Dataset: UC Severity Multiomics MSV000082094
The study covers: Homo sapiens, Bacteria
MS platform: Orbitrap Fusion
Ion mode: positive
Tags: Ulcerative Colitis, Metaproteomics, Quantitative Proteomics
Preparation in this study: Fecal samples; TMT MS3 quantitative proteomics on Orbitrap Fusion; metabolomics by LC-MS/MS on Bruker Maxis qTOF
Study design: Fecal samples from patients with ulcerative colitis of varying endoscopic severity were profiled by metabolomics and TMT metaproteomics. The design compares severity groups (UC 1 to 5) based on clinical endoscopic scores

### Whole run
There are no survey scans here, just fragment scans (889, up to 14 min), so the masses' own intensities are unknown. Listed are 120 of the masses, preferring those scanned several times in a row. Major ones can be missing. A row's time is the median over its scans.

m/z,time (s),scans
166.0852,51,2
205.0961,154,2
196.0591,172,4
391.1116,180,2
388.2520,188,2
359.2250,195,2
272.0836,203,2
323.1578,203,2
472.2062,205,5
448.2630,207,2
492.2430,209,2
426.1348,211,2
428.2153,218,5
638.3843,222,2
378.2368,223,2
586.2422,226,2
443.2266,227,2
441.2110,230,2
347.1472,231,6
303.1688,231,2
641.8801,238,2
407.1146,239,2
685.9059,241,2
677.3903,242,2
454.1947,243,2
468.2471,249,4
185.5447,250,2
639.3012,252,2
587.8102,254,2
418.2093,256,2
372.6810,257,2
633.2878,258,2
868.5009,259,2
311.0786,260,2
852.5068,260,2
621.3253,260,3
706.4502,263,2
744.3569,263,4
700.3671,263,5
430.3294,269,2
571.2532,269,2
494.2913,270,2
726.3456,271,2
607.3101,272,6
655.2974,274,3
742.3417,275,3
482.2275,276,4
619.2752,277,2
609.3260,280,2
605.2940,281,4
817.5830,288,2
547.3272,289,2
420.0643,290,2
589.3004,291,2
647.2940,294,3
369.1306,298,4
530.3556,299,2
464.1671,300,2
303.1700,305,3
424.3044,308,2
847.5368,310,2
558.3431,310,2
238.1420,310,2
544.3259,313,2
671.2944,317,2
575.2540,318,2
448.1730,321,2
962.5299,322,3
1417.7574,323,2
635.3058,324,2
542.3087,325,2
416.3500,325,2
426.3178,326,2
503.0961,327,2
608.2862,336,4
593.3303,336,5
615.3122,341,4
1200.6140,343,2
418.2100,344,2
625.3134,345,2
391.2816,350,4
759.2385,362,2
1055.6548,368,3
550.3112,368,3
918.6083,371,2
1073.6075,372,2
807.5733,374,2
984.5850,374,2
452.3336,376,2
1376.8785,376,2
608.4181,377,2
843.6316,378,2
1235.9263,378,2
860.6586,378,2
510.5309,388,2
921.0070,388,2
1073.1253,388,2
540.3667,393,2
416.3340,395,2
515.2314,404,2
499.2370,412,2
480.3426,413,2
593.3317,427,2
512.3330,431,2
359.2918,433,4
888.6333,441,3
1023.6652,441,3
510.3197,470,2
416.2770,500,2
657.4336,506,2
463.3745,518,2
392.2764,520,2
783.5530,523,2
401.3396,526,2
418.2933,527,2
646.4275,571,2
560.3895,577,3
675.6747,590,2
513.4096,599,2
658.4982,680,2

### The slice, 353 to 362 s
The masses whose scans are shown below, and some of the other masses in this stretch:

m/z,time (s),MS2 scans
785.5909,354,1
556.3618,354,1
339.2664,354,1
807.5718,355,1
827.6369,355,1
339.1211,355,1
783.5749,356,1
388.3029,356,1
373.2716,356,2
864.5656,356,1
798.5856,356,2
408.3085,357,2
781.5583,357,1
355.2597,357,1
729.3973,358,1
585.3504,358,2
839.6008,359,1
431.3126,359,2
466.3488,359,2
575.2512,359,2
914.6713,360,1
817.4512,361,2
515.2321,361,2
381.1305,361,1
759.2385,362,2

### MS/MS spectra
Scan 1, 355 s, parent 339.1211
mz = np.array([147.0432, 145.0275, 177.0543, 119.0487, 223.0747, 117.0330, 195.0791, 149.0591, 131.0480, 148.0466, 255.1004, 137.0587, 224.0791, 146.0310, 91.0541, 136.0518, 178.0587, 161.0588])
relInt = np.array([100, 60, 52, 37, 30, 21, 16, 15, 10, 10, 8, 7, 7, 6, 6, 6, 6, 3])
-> [M+H]+ of Demethoxycurcumin (C20H18O5); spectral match. c1(OC)cc(C=CC(=O)CC(=O)C=Cc2ccc(O)cc2)ccc1O.
Annotated peaks: 117.0330 C8H5O+; 119.0487 C8H7O+; 131.0480 C9H7O+; 137.0587 C8H9O2+; 145.0275 C9H5O2+; 147.0432 C9H7O2+ coumaroyl acylium; 149.0591 C9H9O2+; 161.0588 C10H9O2+; 177.0543 C10H9O3+ feruloyl acylium; 195.0791 C14H11O+; 223.0747 C15H11O2+; 255.1004 C16H15O3+

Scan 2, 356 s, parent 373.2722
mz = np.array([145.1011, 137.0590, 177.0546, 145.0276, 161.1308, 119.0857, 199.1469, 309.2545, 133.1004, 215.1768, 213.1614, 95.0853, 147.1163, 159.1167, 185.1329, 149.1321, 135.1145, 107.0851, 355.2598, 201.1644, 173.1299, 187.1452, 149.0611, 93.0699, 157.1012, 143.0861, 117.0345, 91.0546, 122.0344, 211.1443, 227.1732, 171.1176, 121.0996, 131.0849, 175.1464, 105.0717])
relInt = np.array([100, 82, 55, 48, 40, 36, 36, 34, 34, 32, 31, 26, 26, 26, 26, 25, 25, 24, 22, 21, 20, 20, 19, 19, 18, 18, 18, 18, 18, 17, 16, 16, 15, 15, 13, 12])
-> The ion is C24H37O3+. May be an in-source fragment. Confidence 1.00.
Annotated peaks: 91.0546 C7H7+; 93.0699 C7H9+; 95.0853 C7H11+; 107.0851 C8H11+; 117.0345 C8H5O+; 119.0857 C9H11+; 121.0996 C9H13+; 131.0849 C10H11+; 133.1004 C10H13+; 137.0590 C8H9O2+; 143.0861 C11H11+; 145.0276 C9H5O2+; 145.1011 C11H13+; 147.1163 C11H15+; 149.1321 C11H17+; 157.1012 C12H13+; 159.1167 C12H15+; 161.1308 C12H17+; 171.1176 C13H15+; 175.1464 C13H19+; 177.0546 C10H9O3+; 185.1329 C14H17+; 199.1469 C15H19+; 201.1644 C15H21+; 213.1614 C16H21+; 215.1768 C16H23+; 309.2545 C23H33+; 355.2598 C24H35O2+

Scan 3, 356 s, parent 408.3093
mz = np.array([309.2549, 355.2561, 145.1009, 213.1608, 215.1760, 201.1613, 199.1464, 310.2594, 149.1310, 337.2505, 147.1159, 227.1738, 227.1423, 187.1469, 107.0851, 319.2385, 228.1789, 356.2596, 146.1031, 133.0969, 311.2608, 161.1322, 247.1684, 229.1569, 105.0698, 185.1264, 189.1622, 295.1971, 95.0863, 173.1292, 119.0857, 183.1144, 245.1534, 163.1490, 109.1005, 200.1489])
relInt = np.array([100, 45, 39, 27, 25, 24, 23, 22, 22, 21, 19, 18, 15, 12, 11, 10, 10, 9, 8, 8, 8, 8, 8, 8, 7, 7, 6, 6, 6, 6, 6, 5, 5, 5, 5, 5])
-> [M+NH4]+ of C24H38O4; best candidate, uncertain: 12-Ketolithocholic acid, CC(CCC(=O)O)C1CCC2C3CCC4CC(O)CCC4(C)C3CC(=O)C12C. Confidence 0.57.
Annotated peaks: 95.0863 C7H11+; 105.0698 C8H9+; 107.0851 C8H11+; 109.1005 C8H13+; 119.0857 C9H11+; 145.1009 C11H13+; 147.1159 C11H15+; 149.1310 C11H17+; 161.1322 C12H17+; 163.1490 C12H19+; 187.1469 C14H19+; 189.1622 C14H21+; 199.1464 C15H19+; 201.1613 C15H21+; 247.1684 C16H23O2+; 309.2549 C23H33+; 319.2385 C24H31+; 337.2505 C24H33O+
Candidates for C24H38O4 [M+NH4]+, with the chance of each: 12-Ketolithocholic acid, CC(CCC(=O)O)C1CCC2C3CCC4CC(O)CCC4(C)C3CC(=O)C12C: 0.57; 7beta-Hydroxy-12-oxo-5beta-cholan-24-oic Acid, CC(CCC(=O)O)C1CCC2C3C(O)CC4CCCCC4(C)C3CC(=O)C12C: 0.06; 7alpha-hydroxy-3-oxo-5beta-cholan-24-oate, CC(CCC(=O)O)C1CCC2C3C(O)CC4CC(=O)CCC4(C)C3CCC12C: 0.06; none of these: 0.31

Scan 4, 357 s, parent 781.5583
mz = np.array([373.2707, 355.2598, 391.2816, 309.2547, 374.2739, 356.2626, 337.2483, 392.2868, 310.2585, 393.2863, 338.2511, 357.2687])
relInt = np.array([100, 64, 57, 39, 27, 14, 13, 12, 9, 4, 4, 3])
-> Appears at about the same time as scan 3, and together they fit one molecule, C24H38O4, as [M+NH4]+ there and [2M+H]+ here. That would make the ion C48H77O8+.
Annotated peaks: 309.2547 C23H33+; 355.2598 C24H35O2+; 373.2707 C24H37O3+; 391.2816 C24H39O4+

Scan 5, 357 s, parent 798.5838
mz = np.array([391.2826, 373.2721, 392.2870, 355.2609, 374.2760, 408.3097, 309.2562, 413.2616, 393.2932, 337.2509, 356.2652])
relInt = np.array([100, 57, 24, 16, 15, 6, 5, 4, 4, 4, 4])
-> Ion formula probably C48H80NO8+. Another ion of the same compound would help confirm this. Confidence 0.73.
Annotated peaks: 309.2562 C23H33+; 355.2609 C24H35O2+; 373.2721 C24H37O3+; 391.2826 C24H39O4+; 408.3097 C24H42NO4+

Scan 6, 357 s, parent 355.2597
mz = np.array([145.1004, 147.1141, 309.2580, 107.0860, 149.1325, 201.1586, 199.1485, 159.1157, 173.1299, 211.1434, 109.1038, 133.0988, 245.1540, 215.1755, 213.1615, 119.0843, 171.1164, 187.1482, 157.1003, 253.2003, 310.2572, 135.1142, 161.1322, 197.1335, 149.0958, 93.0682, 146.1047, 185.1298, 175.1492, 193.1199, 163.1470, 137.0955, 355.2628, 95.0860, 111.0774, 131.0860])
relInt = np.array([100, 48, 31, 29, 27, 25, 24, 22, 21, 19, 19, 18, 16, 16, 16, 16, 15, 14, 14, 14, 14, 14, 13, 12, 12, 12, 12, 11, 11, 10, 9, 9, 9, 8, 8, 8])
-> Appears at about the same time as scan 3, and the two masses fit one molecule, C24H38O4, as [M+NH4]+ there and [M+H-2H2O]+ here. So this ion is probably C24H35O2+.
Annotated peaks: 93.0682 C7H9+; 95.0860 C7H11+; 107.0860 C8H11+; 119.0843 C9H11+; 131.0860 C10H11+; 137.0955 C9H13O+; 145.1004 C11H13+; 149.0958 C10H13O+; 149.1325 C11H17+; 157.1003 C12H13+; 159.1157 C12H15+; 161.1322 C12H17+; 163.1470 C12H19+; 171.1164 C13H15+; 175.1492 C13H19+; 187.1482 C14H19+; 193.1199 C12H17O2+; 197.1335 C15H17+; 199.1485 C15H19+; 213.1615 C16H21+; 245.1540 C16H21O2+; 309.2580 C23H33+; 355.2628 C24H35O2+ precursor

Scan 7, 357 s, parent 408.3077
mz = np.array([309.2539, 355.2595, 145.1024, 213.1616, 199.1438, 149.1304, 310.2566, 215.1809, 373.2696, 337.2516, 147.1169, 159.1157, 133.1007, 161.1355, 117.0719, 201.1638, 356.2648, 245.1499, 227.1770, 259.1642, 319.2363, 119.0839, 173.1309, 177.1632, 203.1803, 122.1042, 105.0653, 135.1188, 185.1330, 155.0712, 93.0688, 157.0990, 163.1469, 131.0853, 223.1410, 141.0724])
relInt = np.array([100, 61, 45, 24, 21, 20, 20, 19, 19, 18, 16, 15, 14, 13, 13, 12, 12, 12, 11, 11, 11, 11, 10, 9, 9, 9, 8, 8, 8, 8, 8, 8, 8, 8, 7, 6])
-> Level 3: C24H38O4 | [M+NH4]+ | 12-Ketolithocholic acid or isomer | CC(CCC(=O)O)C1CCC2C3CCC4CC(O)CCC4(C)C3CC(=O)C12C.
Annotated peaks: 93.0688 C7H9+; 119.0839 C9H11+; 131.0853 C10H11+; 133.1007 C10H13+; 145.1024 C11H13+; 147.1169 C11H15+; 159.1157 C12H15+; 163.1469 C12H19+; 173.1309 C13H17+; 185.1330 C14H17+; 201.1638 C15H21+; 213.1616 C16H21+; 215.1809 C16H23+; 309.2539 C23H33+; 337.2516 C24H33O+; 355.2595 C24H35O2+; 373.2696 C24H37O3+

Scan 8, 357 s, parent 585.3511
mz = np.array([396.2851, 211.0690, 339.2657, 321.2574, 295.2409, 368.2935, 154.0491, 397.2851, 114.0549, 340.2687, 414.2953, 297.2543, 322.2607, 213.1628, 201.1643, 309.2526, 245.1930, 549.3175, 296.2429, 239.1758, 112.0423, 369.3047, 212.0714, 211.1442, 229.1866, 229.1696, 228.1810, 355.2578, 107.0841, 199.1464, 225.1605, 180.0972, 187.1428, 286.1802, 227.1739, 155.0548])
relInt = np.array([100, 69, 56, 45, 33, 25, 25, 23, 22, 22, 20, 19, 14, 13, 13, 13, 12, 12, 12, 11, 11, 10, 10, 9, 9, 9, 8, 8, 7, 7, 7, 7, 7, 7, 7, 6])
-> Best formula C30H52N2O7S as [M+H]+; not identified further.
Annotated peaks: 107.0841 C8H11+; 114.0549 C5H8NO2+; 154.0491 C7H8NO3+; 187.1428 C9H19N2O2+; 199.1464 C15H19+; 201.1643 C15H21+; 211.0690 C9H11N2O4+; 211.1442 C11H19N2O2+; 213.1628 C16H21+; 225.1605 C12H21N2O2+; 227.1739 C12H23N2O2+; 229.1696 C15H21N2+; 239.1758 C13H23N2O2+; 245.1930 C14H29OS+; 295.2409 C22H31+; 309.2526 C18H33N2O2+; 355.2578 C19H35N2O4+; 397.2851 C22H41N2O2S+

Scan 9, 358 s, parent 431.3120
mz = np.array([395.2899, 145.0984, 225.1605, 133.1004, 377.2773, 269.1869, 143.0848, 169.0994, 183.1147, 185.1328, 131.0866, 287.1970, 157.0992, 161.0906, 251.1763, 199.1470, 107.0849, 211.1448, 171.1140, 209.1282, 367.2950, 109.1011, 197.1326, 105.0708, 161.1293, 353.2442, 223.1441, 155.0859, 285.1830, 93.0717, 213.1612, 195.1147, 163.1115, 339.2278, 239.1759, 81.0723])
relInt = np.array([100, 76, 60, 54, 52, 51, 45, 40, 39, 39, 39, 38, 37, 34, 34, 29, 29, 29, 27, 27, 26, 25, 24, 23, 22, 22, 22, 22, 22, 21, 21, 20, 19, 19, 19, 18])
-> The ion is C27H43O4+. Confidence 0.98.
Annotated peaks: 105.0708 C8H9+; 107.0849 C8H11+; 109.1011 C8H13+; 131.0866 C10H11+; 133.1004 C10H13+; 143.0848 C11H11+; 155.0859 C12H11+; 157.0992 C12H13+; 163.1115 C11H15O+; 169.0994 C13H13+; 183.1147 C14H15+; 185.1328 C14H17+; 195.1147 C15H15+; 197.1326 C15H17+; 199.1470 C15H19+; 213.1612 C16H21+; 269.1869 C19H25O+; 285.1830 C19H25O2+; 287.1970 C19H27O2+; 353.2442 C24H33O2+; 367.2950 C26H39O+; 395.2899 C27H39O2+

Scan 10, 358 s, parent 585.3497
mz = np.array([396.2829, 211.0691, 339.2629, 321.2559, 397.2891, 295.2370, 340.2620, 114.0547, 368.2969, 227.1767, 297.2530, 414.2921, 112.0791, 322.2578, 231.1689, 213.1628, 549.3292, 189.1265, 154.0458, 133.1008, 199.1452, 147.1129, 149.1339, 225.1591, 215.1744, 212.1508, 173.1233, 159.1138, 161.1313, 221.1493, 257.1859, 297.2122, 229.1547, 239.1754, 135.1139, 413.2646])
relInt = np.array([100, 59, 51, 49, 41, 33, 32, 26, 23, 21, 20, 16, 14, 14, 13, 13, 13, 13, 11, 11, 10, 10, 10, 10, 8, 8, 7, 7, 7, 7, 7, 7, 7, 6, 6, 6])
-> Neutral losses: 2 H2O to 549.3292. Small ions: 133.1008 C10H13+, 114.0547 C5H8NO2+.

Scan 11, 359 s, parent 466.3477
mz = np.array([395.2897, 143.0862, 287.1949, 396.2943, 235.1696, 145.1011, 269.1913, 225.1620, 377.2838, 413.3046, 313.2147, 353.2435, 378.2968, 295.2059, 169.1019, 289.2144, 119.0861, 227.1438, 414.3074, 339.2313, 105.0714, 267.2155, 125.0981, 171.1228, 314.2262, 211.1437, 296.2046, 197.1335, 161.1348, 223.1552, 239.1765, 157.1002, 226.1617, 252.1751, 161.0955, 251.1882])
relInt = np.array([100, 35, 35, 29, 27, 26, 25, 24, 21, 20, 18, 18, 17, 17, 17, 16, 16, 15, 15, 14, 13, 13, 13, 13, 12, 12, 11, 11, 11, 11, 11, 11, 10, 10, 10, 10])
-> Ion formula probably C27H48NO5+. Confidence 0.76.
Annotated peaks: 119.0861 C9H11+; 143.0862 C11H11+; 145.1011 C11H13+; 157.1002 C12H13+; 161.0955 C11H13O+; 169.1019 C13H13+; 197.1335 C15H17+; 223.1552 C10H23O5+; 225.1620 C17H21+; 227.1438 C16H19O+; 235.1696 C15H23O2+; 239.1765 C18H23+; 252.1751 C18H22N+; 289.2144 C19H29O2+; 353.2435 C24H33O2+; 377.2838 C27H37O+; 378.2968 C23H40NO3+; 395.2897 C27H39O2+; 413.3046 C27H41O3+

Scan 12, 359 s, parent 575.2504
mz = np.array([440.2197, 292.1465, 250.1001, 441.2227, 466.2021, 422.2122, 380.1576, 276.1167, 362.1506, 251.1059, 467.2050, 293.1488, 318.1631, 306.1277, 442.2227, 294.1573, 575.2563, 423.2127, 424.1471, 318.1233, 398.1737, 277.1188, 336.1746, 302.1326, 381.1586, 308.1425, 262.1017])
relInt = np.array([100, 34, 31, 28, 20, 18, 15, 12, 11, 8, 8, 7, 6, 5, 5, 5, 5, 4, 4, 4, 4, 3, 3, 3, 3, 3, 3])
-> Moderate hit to para-Hydroxyatorvastatin, CC(C)c1c(C(=O)Nc2ccc(O)cc2)c(-c2ccccc2)c(-c2ccc(F)cc2)n1CCC(O)CC(O)CC(=O)O; C33H35FN2O6 as [M+H]+. The formula is firmer than the structure. Alternative with the same formula: ortho-Hydroxyatorvastatin (CC(C)c1c(C(=O)Nc2ccccc2O)c(-c2ccccc2)c(-c2ccc(F)cc2)n1CCC(O)CC(O)CC(=O)O).
Annotated peaks: 250.1001 C17H13FN+; 276.1167 C19H15FN+; 575.2563 C33H36FN2O6+ precursor

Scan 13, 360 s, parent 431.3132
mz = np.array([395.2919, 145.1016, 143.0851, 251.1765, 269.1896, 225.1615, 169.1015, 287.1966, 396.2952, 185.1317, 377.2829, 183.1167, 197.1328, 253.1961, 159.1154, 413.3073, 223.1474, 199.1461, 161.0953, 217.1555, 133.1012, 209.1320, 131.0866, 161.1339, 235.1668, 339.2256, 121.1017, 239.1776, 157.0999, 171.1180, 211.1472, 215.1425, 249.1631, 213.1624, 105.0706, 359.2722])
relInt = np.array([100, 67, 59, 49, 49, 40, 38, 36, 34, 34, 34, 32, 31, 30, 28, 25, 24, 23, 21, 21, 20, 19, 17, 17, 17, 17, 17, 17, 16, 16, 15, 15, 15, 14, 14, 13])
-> The ion is C27H43O4+. Confidence 1.00.
Annotated peaks: 105.0706 C8H9+; 121.1017 C9H13+; 131.0866 C10H11+; 133.1012 C10H13+; 143.0851 C11H11+; 145.1016 C11H13+; 157.0999 C12H13+; 159.1154 C12H15+; 161.0953 C11H13O+; 169.1015 C13H13+; 171.1180 C13H15+; 183.1167 C14H15+; 185.1317 C14H17+; 197.1328 C15H17+; 199.1461 C15H19+; 209.1320 C16H17+; 211.1472 C16H19+; 213.1624 C16H21+; 215.1425 C15H19O+; 223.1474 C17H19+; 225.1615 C17H21+; 235.1668 C15H23O2+; 239.1776 C18H23+; 253.1961 C19H25+; 269.1896 C19H25O+; 359.2722 C27H35+; 377.2829 C27H37O+; 395.2919 C27H39O2+; 413.3073 C27H41O3+

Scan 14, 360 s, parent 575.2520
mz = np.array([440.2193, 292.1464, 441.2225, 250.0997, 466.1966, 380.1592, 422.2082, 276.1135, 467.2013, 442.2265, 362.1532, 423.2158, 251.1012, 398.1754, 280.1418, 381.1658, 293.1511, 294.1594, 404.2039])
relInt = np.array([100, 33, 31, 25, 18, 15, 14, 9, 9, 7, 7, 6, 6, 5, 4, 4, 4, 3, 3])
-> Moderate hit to para-Hydroxyatorvastatin, CC(C)c1c(C(=O)Nc2ccc(O)cc2)c(-c2ccccc2)c(-c2ccc(F)cc2)n1CCC(O)CC(O)CC(=O)O; C33H35FN2O6 as [M+H]+. The formula is firmer than the structure. The spectrum does not separate it from ortho-Hydroxyatorvastatin (CC(C)c1c(C(=O)Nc2ccccc2O)c(-c2ccccc2)c(-c2ccc(F)cc2)n1CCC(O)CC(O)CC(=O)O).

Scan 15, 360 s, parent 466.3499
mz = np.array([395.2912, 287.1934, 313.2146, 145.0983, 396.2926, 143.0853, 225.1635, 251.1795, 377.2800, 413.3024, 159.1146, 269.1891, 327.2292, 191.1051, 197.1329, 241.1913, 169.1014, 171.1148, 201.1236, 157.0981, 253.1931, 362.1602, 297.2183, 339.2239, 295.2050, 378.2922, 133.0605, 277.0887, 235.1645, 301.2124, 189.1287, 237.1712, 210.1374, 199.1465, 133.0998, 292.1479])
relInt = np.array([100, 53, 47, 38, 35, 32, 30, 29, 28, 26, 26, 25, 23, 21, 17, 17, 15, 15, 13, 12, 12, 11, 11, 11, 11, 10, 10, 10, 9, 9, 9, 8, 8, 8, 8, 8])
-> Likely formula C27H44O5 ([M+NH4]+, ion C27H48NO5+).

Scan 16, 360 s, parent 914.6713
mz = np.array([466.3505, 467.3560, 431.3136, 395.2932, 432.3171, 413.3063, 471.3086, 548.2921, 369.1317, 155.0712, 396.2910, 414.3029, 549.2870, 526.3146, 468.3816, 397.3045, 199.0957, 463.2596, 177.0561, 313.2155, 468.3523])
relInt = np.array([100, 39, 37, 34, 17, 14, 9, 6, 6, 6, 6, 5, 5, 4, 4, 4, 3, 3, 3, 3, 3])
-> Likely formula C27H44O5 ([2M+NH4]+, ion C54H92NO10+). Another ion of the same compound would help confirm this. Confidence 0.75.
Annotated peaks: 155.0712 C8H11O3+; 369.1317 C21H21O6+; 395.2932 C27H39O2+; 414.3029 C26H40NO3+; 431.3136 C27H43O4+; 466.3505 C27H48NO5+; 468.3816 C31H50NO2+; 471.3086 C29H43O5+; 526.3146 C31H44NO6+

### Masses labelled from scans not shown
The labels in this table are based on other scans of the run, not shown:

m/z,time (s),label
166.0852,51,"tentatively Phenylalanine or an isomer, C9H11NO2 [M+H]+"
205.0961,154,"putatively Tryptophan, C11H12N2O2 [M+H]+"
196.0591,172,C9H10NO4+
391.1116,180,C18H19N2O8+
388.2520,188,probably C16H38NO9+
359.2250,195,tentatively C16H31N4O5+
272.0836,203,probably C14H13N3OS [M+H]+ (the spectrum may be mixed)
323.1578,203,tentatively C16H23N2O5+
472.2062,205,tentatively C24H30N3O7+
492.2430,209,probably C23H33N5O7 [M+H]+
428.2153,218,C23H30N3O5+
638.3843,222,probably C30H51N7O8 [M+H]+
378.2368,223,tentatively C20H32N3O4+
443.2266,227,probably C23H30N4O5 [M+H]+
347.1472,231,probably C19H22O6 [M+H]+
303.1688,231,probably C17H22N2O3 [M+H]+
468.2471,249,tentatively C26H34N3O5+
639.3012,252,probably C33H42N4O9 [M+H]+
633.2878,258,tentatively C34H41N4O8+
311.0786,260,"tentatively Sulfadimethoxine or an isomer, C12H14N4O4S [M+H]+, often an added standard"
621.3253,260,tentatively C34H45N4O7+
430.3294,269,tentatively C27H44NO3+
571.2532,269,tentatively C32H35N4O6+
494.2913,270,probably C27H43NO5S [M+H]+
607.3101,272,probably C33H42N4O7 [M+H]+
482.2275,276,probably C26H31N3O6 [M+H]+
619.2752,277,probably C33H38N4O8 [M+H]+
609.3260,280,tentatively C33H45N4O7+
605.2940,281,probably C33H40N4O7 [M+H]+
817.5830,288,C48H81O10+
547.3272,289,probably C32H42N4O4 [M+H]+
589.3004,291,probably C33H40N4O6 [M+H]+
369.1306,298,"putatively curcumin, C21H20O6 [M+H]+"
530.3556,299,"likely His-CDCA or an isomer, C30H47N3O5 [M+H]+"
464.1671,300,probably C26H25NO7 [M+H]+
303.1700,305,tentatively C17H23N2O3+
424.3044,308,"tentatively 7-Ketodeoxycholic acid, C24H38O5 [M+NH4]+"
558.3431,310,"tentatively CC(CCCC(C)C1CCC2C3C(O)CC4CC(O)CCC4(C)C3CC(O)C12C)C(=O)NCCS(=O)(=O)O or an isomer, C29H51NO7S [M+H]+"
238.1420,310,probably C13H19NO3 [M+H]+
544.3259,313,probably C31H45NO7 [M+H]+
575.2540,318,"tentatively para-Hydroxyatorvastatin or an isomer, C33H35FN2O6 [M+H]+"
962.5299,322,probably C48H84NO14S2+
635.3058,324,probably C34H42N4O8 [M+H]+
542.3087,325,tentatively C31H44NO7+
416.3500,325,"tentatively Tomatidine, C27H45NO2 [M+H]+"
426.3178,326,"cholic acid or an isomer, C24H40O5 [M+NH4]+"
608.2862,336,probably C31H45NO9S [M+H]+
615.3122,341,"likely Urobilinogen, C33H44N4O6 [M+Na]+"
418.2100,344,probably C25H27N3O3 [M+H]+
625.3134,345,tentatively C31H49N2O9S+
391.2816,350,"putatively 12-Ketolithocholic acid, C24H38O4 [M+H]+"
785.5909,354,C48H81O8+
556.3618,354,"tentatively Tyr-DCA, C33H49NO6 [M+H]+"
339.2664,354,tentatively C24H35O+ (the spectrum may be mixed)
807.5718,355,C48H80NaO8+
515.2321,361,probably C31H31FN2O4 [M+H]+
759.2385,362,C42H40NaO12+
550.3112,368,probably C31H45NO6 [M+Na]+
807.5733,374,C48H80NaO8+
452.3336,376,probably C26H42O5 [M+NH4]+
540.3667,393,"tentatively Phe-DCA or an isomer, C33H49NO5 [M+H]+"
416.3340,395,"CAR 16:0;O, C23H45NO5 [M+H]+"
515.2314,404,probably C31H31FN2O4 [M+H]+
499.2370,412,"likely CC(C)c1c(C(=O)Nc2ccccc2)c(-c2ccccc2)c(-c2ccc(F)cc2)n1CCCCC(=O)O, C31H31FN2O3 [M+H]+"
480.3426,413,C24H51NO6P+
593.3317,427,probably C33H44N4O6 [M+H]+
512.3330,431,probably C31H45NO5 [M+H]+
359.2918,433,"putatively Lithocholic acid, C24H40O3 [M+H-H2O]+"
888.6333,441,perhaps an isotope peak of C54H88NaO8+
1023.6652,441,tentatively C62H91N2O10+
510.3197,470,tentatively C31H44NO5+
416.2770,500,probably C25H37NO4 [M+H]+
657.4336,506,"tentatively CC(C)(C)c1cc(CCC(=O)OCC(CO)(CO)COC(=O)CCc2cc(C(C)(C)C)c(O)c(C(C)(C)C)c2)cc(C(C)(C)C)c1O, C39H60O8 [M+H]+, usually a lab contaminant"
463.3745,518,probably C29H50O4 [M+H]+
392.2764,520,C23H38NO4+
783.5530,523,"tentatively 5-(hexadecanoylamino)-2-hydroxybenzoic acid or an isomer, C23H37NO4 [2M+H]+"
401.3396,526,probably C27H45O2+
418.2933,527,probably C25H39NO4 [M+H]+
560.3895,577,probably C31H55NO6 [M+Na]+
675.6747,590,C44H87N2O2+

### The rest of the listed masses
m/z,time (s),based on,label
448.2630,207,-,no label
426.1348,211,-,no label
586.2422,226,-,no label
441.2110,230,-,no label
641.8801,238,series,"likely a PEG-type polymer or detergent, in a series with steps of C2H4O"
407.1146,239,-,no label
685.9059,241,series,"likely a PEG-type polymer or detergent, in a series with steps of C2H4O"
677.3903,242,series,"likely a PEG-type polymer or detergent, in a series with steps of C2H4O"
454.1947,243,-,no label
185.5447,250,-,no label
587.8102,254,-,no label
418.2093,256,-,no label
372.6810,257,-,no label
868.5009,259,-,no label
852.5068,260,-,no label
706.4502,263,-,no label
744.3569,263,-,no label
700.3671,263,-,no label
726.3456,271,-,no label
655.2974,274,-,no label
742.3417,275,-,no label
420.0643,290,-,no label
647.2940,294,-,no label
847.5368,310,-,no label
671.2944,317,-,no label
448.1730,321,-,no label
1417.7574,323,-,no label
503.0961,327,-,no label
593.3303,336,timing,probably [M+H]+ of the molecule that gives 615.3122 (likely Urobilinogen)
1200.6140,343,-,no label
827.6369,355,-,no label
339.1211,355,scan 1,"putatively Demethoxycurcumin, C20H18O5 [M+H]+"
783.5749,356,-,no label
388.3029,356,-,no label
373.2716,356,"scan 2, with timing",probably [M+H-H2O]+ of the molecule that gives 408.3085 (tentatively 12-Ketolithocholic acid)
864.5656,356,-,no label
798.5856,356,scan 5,tentatively C48H80NO8+
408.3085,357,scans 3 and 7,"tentatively 12-Ketolithocholic acid, C24H38O4 [M+NH4]+"
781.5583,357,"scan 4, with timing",probably [2M+H]+ of the molecule that gives 408.3085 (tentatively 12-Ketolithocholic acid)
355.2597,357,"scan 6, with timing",probably [M+H-2H2O]+ of the molecule that gives 408.3085 (tentatively 12-Ketolithocholic acid)
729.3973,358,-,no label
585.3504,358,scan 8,probably C30H52N2O7S [M+H]+
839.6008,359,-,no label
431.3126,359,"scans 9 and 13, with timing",probably [M+H-H2O]+ of the molecule that gives 914.6713 (C27H44O5)
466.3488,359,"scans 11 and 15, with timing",probably [M+NH4]+ of the molecule that gives 914.6713 (C27H44O5)
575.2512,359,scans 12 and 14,"tentatively para-Hydroxyatorvastatin or an isomer, C33H35FN2O6 [M+H]+"
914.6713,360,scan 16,probably C27H44O5 [2M+NH4]+
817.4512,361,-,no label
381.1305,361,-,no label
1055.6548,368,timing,probably [2M+H]+ of the molecule that gives 550.3112 (C31H45NO6)
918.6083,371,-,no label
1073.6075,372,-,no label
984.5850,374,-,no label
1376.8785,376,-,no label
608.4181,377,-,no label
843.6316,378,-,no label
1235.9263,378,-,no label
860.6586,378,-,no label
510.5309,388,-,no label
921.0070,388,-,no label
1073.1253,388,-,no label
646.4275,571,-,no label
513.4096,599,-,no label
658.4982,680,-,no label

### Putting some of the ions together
- At 341 s, 2 masses probably come from one molecule, likely Urobilinogen (C33H44N4O6): 615.3122 [M+Na]+ and 593.3303 [M+H]+.
- At 357 s, 4 masses probably come from one molecule, tentatively 12-Ketolithocholic acid (C24H38O4): 408.3085 [M+NH4]+, 373.2716 [M+H-H2O]+, 355.2597 [M+H-2H2O]+ and 781.5583 [2M+H]+.
- At 360 s, 3 masses probably come from one molecule, C27H44O5: 914.6713 [2M+NH4]+, 466.3488 [M+NH4]+ and 431.3126 [M+H-H2O]+.
- At 368 s, 2 masses probably come from one molecule, C31H45NO6: 550.3112 [M+Na]+ and 1055.6548 [2M+H]+.